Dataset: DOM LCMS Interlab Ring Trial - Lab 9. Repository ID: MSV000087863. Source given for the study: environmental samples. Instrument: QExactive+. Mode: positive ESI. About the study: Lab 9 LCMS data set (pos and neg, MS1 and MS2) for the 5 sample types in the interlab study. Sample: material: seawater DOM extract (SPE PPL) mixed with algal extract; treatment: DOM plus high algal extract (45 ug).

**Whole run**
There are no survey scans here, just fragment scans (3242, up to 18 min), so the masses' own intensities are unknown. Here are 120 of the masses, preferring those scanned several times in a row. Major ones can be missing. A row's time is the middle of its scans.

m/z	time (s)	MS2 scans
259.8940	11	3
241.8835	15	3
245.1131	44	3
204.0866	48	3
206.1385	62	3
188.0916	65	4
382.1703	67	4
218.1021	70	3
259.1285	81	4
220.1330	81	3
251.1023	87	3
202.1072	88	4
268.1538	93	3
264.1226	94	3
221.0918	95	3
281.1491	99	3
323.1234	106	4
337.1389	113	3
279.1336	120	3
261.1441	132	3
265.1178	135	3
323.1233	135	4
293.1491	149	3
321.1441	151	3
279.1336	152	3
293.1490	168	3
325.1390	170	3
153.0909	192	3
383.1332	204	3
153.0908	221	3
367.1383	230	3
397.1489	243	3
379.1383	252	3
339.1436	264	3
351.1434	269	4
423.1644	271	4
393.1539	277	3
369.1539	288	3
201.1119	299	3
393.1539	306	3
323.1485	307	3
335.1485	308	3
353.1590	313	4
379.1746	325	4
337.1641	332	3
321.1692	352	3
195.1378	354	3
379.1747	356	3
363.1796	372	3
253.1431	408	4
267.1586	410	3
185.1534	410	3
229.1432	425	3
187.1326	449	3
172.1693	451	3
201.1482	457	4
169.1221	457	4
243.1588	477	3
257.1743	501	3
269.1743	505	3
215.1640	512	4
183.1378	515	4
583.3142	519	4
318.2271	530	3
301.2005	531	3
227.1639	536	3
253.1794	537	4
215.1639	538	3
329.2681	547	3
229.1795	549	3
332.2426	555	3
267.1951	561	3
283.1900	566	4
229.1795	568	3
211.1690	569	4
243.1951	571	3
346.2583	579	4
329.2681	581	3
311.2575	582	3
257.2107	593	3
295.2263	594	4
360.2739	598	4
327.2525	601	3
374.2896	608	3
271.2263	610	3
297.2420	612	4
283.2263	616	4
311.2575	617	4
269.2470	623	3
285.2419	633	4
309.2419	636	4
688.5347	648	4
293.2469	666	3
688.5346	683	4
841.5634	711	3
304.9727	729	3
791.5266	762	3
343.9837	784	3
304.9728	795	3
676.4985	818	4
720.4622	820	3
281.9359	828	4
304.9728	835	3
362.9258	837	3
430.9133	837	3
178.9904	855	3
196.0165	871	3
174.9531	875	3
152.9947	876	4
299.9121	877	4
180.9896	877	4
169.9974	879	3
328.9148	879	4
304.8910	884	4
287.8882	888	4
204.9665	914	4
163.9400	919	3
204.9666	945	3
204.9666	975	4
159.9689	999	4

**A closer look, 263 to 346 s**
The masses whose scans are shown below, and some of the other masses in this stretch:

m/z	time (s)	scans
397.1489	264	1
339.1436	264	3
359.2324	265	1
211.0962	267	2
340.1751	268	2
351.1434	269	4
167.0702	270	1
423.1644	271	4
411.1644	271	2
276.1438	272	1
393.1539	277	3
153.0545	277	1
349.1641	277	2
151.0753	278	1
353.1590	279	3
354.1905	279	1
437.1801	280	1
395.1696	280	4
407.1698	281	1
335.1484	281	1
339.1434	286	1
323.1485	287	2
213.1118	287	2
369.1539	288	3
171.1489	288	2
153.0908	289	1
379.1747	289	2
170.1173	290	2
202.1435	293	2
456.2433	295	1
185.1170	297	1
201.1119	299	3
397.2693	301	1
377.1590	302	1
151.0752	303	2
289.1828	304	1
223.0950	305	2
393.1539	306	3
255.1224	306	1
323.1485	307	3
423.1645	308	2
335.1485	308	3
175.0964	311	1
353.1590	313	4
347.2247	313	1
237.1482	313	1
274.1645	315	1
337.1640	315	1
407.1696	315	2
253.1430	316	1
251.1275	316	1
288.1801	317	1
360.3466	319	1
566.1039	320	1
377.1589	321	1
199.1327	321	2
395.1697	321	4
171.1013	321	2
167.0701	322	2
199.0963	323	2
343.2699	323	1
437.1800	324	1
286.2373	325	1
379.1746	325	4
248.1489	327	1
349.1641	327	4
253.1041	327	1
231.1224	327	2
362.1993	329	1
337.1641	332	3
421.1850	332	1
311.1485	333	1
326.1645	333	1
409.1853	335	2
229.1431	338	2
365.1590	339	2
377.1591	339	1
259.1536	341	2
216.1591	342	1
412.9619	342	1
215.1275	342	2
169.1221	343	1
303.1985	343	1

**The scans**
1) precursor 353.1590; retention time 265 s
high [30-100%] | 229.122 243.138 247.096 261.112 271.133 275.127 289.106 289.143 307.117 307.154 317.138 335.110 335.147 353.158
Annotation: C18H25O7+; most likely C18H24O7 as [M+H]+. No structure assigned.
Fragment ions: 353.158: C18H25O7+ precursor | 307.154: C17H23O5+ (loss of CH2O2) | 271.133: C17H19O3+ | 261.112: C15H17O4+ (loss of C3H8O3) | 247.096: C14H15O4+ | 243.138: C16H19O2+ | 229.122: C15H17O2+

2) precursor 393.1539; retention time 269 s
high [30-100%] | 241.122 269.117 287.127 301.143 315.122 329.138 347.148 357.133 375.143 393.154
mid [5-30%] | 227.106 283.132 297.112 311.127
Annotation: C20H25O8+; most likely C20H24O8 as [M+H]+. No structure assigned.

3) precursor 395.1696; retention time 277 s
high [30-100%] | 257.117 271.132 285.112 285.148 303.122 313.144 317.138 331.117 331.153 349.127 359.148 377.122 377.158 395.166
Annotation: C20H27O8+; most likely C20H26O8 as [M+H]+. No structure assigned.

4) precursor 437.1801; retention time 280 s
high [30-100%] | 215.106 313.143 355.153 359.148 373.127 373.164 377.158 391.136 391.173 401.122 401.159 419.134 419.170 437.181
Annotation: The ion is C22H29O9+.

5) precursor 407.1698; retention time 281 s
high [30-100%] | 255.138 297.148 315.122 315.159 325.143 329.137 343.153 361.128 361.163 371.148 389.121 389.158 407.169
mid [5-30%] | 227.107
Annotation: C21H27O8+; most likely C21H26O8 as [M+H]+. No structure assigned.

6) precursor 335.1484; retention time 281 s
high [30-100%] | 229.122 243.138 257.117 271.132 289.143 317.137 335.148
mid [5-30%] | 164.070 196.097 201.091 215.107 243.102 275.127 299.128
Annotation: This mass peaks at the same time as that of scan 1, and together they fit one molecule, C18H24O7, as [M+H]+ there and [M+H-H2O]+ here. The ion is then C18H23O6+.
Fragment ions: 335.148: C18H23O6+ precursor | 299.128: C18H19O4+ (loss of 2 H2O) | 257.117: C16H17O3+ (loss of C2H6O3) | 243.138: C16H19O2+ (loss of C2H4O4) | 243.102: C15H15O3+ (loss of C3H8O3) | 229.122: C15H17O2+ | 215.107: C14H15O2+ | 201.091: C13H13O2+

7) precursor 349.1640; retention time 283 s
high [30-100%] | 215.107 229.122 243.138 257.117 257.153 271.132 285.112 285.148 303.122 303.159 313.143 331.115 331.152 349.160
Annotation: Mass differences fit CH2O2 to 303.159. Formula: undetermined. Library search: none.

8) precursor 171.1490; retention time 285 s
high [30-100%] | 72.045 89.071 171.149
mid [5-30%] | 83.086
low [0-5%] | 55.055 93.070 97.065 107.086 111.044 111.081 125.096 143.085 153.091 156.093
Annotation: [M+H]+ of C9H18N2O; a weak lead is 3-Cyclohexyl-1,1-dimethylurea, CN(C)C(=O)NC1CCCCC1 or something close to it.
Ranked candidates for C9H18N2O [M+H]+: 3-Cyclohexyl-1,1-dimethylurea, CN(C)C(=O)NC1CCCCC1: 33% | not listed: 67%
Fragment ions: 171.149: C9H19N2O+ precursor | 111.081: C7H11O+ (loss of C2H8N2) | 89.071: C3H9N2O+ (loss of C6H10) | 83.086: C6H11+ (loss of C3H8N2O) | 72.045: C3H6NO+ (loss of C6H13N) | 55.055: C4H7+

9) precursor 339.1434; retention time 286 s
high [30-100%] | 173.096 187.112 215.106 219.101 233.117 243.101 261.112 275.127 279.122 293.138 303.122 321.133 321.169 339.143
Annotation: C17H23O7+; most likely C17H22O7 as [M+H]+. No structure assigned.
Fragment ions: 339.143: C17H23O7+ precursor | 261.112: C15H17O4+ (loss of C2H6O3) | 243.101: C15H15O3+ | 233.117: C14H17O3+ | 219.101: C13H15O3+ | 215.106: C14H15O2+ | 187.112: C13H15O+ | 173.096: C12H13O+

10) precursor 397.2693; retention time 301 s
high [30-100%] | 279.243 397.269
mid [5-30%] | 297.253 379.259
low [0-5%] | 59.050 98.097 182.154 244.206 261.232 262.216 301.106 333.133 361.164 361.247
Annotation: Ion formula probably C21H37N2O5+.
Fragment ions: 397.269: C21H37N2O5+ precursor | 297.253: C17H33N2O2+ | 279.243: C17H31N2O+ | 261.232: C17H29N2+ | 244.206: C17H26N+ | 182.154: C11H20NO+ | 98.097: C6H12N+

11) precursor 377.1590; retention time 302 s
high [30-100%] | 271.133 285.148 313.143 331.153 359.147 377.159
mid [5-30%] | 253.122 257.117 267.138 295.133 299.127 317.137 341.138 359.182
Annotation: C20H25O7+; most likely C20H24O7 as [M+H]+. No structure assigned.
Fragment ions: 377.159: C20H25O7+ precursor | 295.133: C19H19O3+ | 271.133: C17H19O3+ | 267.138: C18H19O2+ | 257.117: C16H17O3+ | 253.122: C17H17O2+

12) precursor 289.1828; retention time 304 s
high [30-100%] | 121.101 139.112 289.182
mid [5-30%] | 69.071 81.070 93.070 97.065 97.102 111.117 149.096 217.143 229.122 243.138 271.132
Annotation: Low-mass fragments fit 139.112 C9H15O+, 111.117 C8H15+, 97.102 C7H13+, 97.065 C6H9O+, 81.070 C6H9+. Formula: undetermined. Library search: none.

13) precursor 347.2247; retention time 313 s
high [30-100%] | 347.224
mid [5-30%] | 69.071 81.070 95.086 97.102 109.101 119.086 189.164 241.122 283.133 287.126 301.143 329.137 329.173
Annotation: Low-mass fragments fit 119.086 C9H11+, 109.101 C8H13+, 97.102 C7H13+, 95.086 C7H11+, 81.070 C6H9+. Formula: undetermined. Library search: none.

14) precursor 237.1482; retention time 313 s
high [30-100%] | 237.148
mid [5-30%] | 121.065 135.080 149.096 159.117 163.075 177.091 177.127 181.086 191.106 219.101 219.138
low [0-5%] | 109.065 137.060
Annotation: C14H21O3+; most likely C14H20O3 as [M+H]+. No structure assigned.
Fragment ions: 237.148: C14H21O3+ precursor | 219.138: C14H19O2+ (loss of H2O) | 191.106: C12H15O2+ (loss of C2H6O) | 181.086: C10H13O3+ (loss of C4H8) | 177.127: C12H17O+ (loss of C2H4O2) | 177.091: C11H13O2+ (loss of C3H8O) | 163.075: C10H11O2+ (loss of C4H10O) | 159.117: C12H15+ (loss of C2H6O3) | 149.096: C10H13O+ (loss of C4H8O2) | 137.060: C8H9O2+ | 135.080: C9H11O+ | 121.065: C8H9O+ | 109.065: C7H9O+

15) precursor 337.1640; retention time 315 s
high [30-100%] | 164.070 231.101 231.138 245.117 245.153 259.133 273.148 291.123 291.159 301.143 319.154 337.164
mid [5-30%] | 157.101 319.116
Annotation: C18H25O6+; most likely C18H24O6 as [M+H]+. No structure assigned.
Fragment ions: 337.164: C18H25O6+ precursor | 291.123: C16H19O5+ (loss of C2H6O) | 273.148: C17H21O3+ (loss of CH2O2 + H2O) | 259.133: C16H19O3+ (loss of C2H6O3) | 245.153: C16H21O2+ (loss of C2H4O4) | 245.117: C15H17O3+ (loss of C3H8O3) | 231.138: C15H19O2+ | 231.101: C14H15O3+ | 157.101: C12H13+

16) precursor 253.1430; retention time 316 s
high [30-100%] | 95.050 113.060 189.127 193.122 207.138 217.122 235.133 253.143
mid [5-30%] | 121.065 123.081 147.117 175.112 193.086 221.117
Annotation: C14H21O4+; most likely C14H20O4 as [M+H]+. No structure assigned.
Fragment ions: 253.143: C14H21O4+ precursor | 235.133: C14H19O3+ (loss of H2O) | 221.117: C13H17O3+ (loss of CH4O) | 217.122: C14H17O2+ (loss of 2 H2O) | 207.138: C13H19O2+ (loss of CH2O2) | 193.122: C12H17O2+ (loss of C2H4O2) | 193.086: C11H13O3+ (loss of C3H8O) | 189.127: C13H17O+ (loss of CH2O2 + H2O) | 175.112: C12H15O+ (loss of C2H6O3) | 147.117: C11H15+ | 123.081: C8H11O+ | 121.065: C8H9O+ | 113.060: C6H9O2+ | 95.050: C6H7O+

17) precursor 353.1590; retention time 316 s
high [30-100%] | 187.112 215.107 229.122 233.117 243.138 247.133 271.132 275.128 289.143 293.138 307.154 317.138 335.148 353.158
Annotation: Mass differences fit CH2O2 to 307.154, C2H4O2 to 293.138, CH2O2 + H2O to 289.143. Formula: undetermined. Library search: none.

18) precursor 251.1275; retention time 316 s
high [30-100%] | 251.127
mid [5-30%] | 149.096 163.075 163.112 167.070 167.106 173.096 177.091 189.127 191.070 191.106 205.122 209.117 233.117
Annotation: C14H19O4+; most likely C14H18O4 as [M+H]+. No structure assigned. A better scan would help confirm this.
Fragment ions: 251.127: C14H19O4+ precursor | 233.117: C14H17O3+ (loss of H2O) | 209.117: C12H17O3+ (loss of C2H2O) | 205.122: C13H17O2+ (loss of CH2O2) | 191.106: C12H15O2+ (loss of C2H4O2) | 191.070: C11H11O3+ (loss of C3H8O) | 189.127: C13H17O+ (loss of CH2O3) | 177.091: C11H13O2+ (loss of C3H6O2) | 173.096: C12H13O+ (loss of C2H6O3) | 167.106: C10H15O2+ (loss of C4H4O2) | 167.070: C9H11O3+ (loss of C5H8O) | 163.112: C11H15O+ (loss of C3H4O3) | 163.075: C10H11O2+ (loss of C4H8O2) | 149.096: C10H13O+

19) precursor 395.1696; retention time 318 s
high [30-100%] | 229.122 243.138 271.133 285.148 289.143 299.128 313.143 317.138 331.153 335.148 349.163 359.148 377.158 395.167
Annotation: Formula: undetermined. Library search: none.

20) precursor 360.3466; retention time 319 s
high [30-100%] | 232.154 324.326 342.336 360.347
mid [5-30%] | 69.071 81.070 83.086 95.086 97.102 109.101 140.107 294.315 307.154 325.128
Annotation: Mass differences fit H2O to 342.336, 2 H2O to 324.326. Low-mass fragments fit 140.107 C8H14NO+, 109.101 C8H13+, 97.102 C7H13+, 95.086 C7H11+, 83.086 C6H11+, 81.070 C6H9+. Formula: undetermined. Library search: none.

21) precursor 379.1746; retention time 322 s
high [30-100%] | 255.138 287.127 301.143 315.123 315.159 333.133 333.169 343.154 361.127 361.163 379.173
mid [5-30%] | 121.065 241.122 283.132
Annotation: Mass differences fit 2 H2O to 343.154, CH2O2 to 333.169, C2H6O to 333.133, CH2O2 + H2O to 315.159. Low-mass fragments fit 121.065 C8H9O+. Formula: undetermined. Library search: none.

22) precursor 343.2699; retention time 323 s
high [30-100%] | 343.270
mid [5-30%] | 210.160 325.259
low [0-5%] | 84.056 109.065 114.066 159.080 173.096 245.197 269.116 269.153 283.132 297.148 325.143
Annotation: Mass differences fit H2O to 325.259. Low-mass fragments fit 114.066 C4H8N3O+, 109.065 C7H9O+, 84.056 C3H6N3+. Formula: undetermined. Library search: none.

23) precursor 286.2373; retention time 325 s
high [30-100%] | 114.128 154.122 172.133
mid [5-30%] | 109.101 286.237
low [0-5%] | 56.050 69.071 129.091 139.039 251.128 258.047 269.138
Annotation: C16H32NO3+; most likely C16H31NO3 as [M+H]+. No structure assigned.
Fragment ions: 286.237: C16H32NO3+ precursor | 172.133: C9H18NO2+ | 154.122: C9H16NO+ | 114.128: C7H16N+ | 109.101: C8H13+

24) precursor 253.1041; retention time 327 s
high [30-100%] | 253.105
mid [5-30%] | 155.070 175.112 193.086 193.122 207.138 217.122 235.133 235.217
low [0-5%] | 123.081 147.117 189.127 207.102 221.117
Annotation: C11H18NaO5+; most likely C11H18O5 as [M+Na]+. No structure assigned. This ion alone may not settle the call.
Fragment ions: 253.105: C11H18NaO5+ precursor | 193.086: C11H13O3+ | 155.070: C8H11O3+ (loss of C3H7NaO2) | 123.081: C8H11O+

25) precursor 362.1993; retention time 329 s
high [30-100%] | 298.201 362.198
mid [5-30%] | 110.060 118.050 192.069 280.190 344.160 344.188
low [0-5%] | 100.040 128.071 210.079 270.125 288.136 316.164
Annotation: Low-mass fragments fit 118.050 C4H8NO3+, 110.060 C6H8NO+. Formula: undetermined. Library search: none.

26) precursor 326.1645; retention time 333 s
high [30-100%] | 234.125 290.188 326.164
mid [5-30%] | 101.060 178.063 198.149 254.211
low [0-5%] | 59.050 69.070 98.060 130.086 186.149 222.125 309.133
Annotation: Low-mass fragments fit 130.086 C6H12NO2+, 101.060 C5H9O2+. Formula: undetermined. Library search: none.

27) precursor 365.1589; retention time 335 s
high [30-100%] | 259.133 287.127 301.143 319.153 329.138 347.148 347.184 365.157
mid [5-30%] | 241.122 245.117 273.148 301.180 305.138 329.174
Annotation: Mass differences fit C2H4O2 to 305.138, CH2O2 + H2O to 301.143. Formula: undetermined. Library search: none.

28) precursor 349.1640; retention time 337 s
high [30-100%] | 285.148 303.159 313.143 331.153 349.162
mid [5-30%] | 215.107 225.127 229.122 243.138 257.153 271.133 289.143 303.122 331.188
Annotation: Mass differences fit 2 H2O to 313.143, CH2O2 to 303.159, C2H6O to 303.122, CH2O2 + H2O to 285.148. Formula: undetermined. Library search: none.

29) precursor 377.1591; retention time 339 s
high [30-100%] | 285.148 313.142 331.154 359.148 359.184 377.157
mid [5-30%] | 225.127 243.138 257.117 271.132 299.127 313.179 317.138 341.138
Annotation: Formula: undetermined. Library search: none.

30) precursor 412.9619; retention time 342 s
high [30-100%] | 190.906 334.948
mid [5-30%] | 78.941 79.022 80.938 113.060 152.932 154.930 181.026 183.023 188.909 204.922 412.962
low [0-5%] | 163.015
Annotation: Likely inorganic or metal-containing ion.

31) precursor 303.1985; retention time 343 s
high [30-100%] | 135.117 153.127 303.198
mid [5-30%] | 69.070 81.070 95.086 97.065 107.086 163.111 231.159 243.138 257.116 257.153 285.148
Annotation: Low-mass fragments fit 97.065 C6H9O+, 95.086 C7H11+, 81.070 C6H9+, 69.070 C5H9+. Formula: undetermined. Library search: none.

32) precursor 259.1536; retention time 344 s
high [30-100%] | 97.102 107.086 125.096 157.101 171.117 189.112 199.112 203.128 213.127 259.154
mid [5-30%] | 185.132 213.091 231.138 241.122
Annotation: C13H23O5+; most likely C13H22O5 as [M+H]+. No structure assigned. A better scan would help confirm this.
Fragment ions: 259.154: C13H23O5+ precursor | 203.128: C10H19O4+ (loss of C3H4O) | 189.112: C9H17O4+ (loss of C4H6O) | 157.101: C12H13+ | 125.096: C8H13O+ | 107.086: C8H11+ | 97.102: C7H13+

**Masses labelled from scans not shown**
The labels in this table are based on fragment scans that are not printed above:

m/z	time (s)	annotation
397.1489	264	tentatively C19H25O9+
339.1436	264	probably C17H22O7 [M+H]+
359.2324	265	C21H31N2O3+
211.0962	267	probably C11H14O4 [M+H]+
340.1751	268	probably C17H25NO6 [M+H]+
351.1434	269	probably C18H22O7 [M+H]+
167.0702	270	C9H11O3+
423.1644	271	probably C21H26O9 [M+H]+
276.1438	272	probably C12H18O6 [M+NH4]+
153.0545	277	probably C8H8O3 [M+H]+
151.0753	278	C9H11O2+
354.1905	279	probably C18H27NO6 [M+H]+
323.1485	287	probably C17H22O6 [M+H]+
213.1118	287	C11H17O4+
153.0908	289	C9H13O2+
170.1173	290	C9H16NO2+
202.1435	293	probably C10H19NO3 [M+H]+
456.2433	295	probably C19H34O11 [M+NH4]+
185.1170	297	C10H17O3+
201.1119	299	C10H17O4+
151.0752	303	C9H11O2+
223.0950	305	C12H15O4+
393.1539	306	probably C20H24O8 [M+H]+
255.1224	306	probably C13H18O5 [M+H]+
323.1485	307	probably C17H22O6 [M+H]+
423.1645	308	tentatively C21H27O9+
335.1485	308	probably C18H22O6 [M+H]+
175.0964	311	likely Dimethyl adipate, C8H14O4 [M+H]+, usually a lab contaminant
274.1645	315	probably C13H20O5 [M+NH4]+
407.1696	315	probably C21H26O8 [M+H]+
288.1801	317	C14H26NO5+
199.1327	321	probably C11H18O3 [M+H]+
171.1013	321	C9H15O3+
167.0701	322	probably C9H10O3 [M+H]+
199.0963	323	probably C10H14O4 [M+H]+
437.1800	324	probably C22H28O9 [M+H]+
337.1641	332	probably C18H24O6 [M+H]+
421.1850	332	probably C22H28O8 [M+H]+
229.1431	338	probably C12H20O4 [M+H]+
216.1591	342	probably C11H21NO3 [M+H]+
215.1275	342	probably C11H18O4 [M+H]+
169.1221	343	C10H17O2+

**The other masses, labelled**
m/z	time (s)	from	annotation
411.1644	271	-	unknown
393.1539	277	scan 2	probably C20H24O8 [M+H]+
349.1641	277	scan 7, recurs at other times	unknown (perhaps background, or a peak's tail)
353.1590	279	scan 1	probably C18H24O7 [M+H]+
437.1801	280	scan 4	probably C22H29O9+
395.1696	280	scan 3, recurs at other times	probably C20H26O8 [M+H]+ (perhaps background, or a peak's tail)
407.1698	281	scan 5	probably C21H26O8 [M+H]+
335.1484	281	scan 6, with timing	probably [M+H-H2O]+ of the molecule that gives 353.1590 (C18H24O7)
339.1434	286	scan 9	probably C17H22O7 [M+H]+
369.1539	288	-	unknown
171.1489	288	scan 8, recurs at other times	tentatively 3-Cyclohexyl-1,1-dimethylurea or an isomer, C9H18N2O [M+H]+ (perhaps background, or a peak's tail)
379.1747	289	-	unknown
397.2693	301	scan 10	tentatively C21H37N2O5+
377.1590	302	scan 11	probably C20H24O7 [M+H]+
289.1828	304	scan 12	unknown
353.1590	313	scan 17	unknown
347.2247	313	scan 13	unknown
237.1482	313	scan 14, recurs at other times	probably C14H20O3 [M+H]+ (perhaps background, or a peak's tail)
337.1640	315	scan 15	probably C18H24O6 [M+H]+
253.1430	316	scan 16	probably C14H20O4 [M+H]+
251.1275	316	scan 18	probably C14H18O4 [M+H]+
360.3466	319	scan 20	unknown
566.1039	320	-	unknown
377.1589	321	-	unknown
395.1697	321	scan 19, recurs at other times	unknown (perhaps background, or a peak's tail)
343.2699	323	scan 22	unknown
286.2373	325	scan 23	probably C16H31NO3 [M+H]+
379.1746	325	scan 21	unknown
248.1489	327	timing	probably [M+NH4]+ of the molecule that gives 253.1041 (C11H18O5)
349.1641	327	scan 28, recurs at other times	unknown (perhaps background, or a peak's tail)
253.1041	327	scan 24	probably C11H18O5 [M+Na]+
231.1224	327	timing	probably [M+H]+ of the molecule that gives 253.1041 (C11H18O5)
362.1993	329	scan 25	unknown
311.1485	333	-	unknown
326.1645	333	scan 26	unknown
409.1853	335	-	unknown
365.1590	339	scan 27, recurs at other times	unknown (perhaps background, or a peak's tail)
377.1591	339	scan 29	unknown
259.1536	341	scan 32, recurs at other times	probably C13H22O5 [M+H]+ (perhaps background, or a peak's tail)
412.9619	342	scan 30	probably an inorganic or metal-containing ion
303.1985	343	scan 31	unknown

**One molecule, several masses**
- At 279 s, 2 masses probably come from one molecule, C18H24O7: 353.1590 [M+H]+ and 335.1484 [M+H-H2O]+.
- At 327 s, 3 masses probably come from one molecule, C11H18O5: 253.1041 [M+Na]+, 231.1224 [M+H]+ and 248.1489 [M+NH4]+.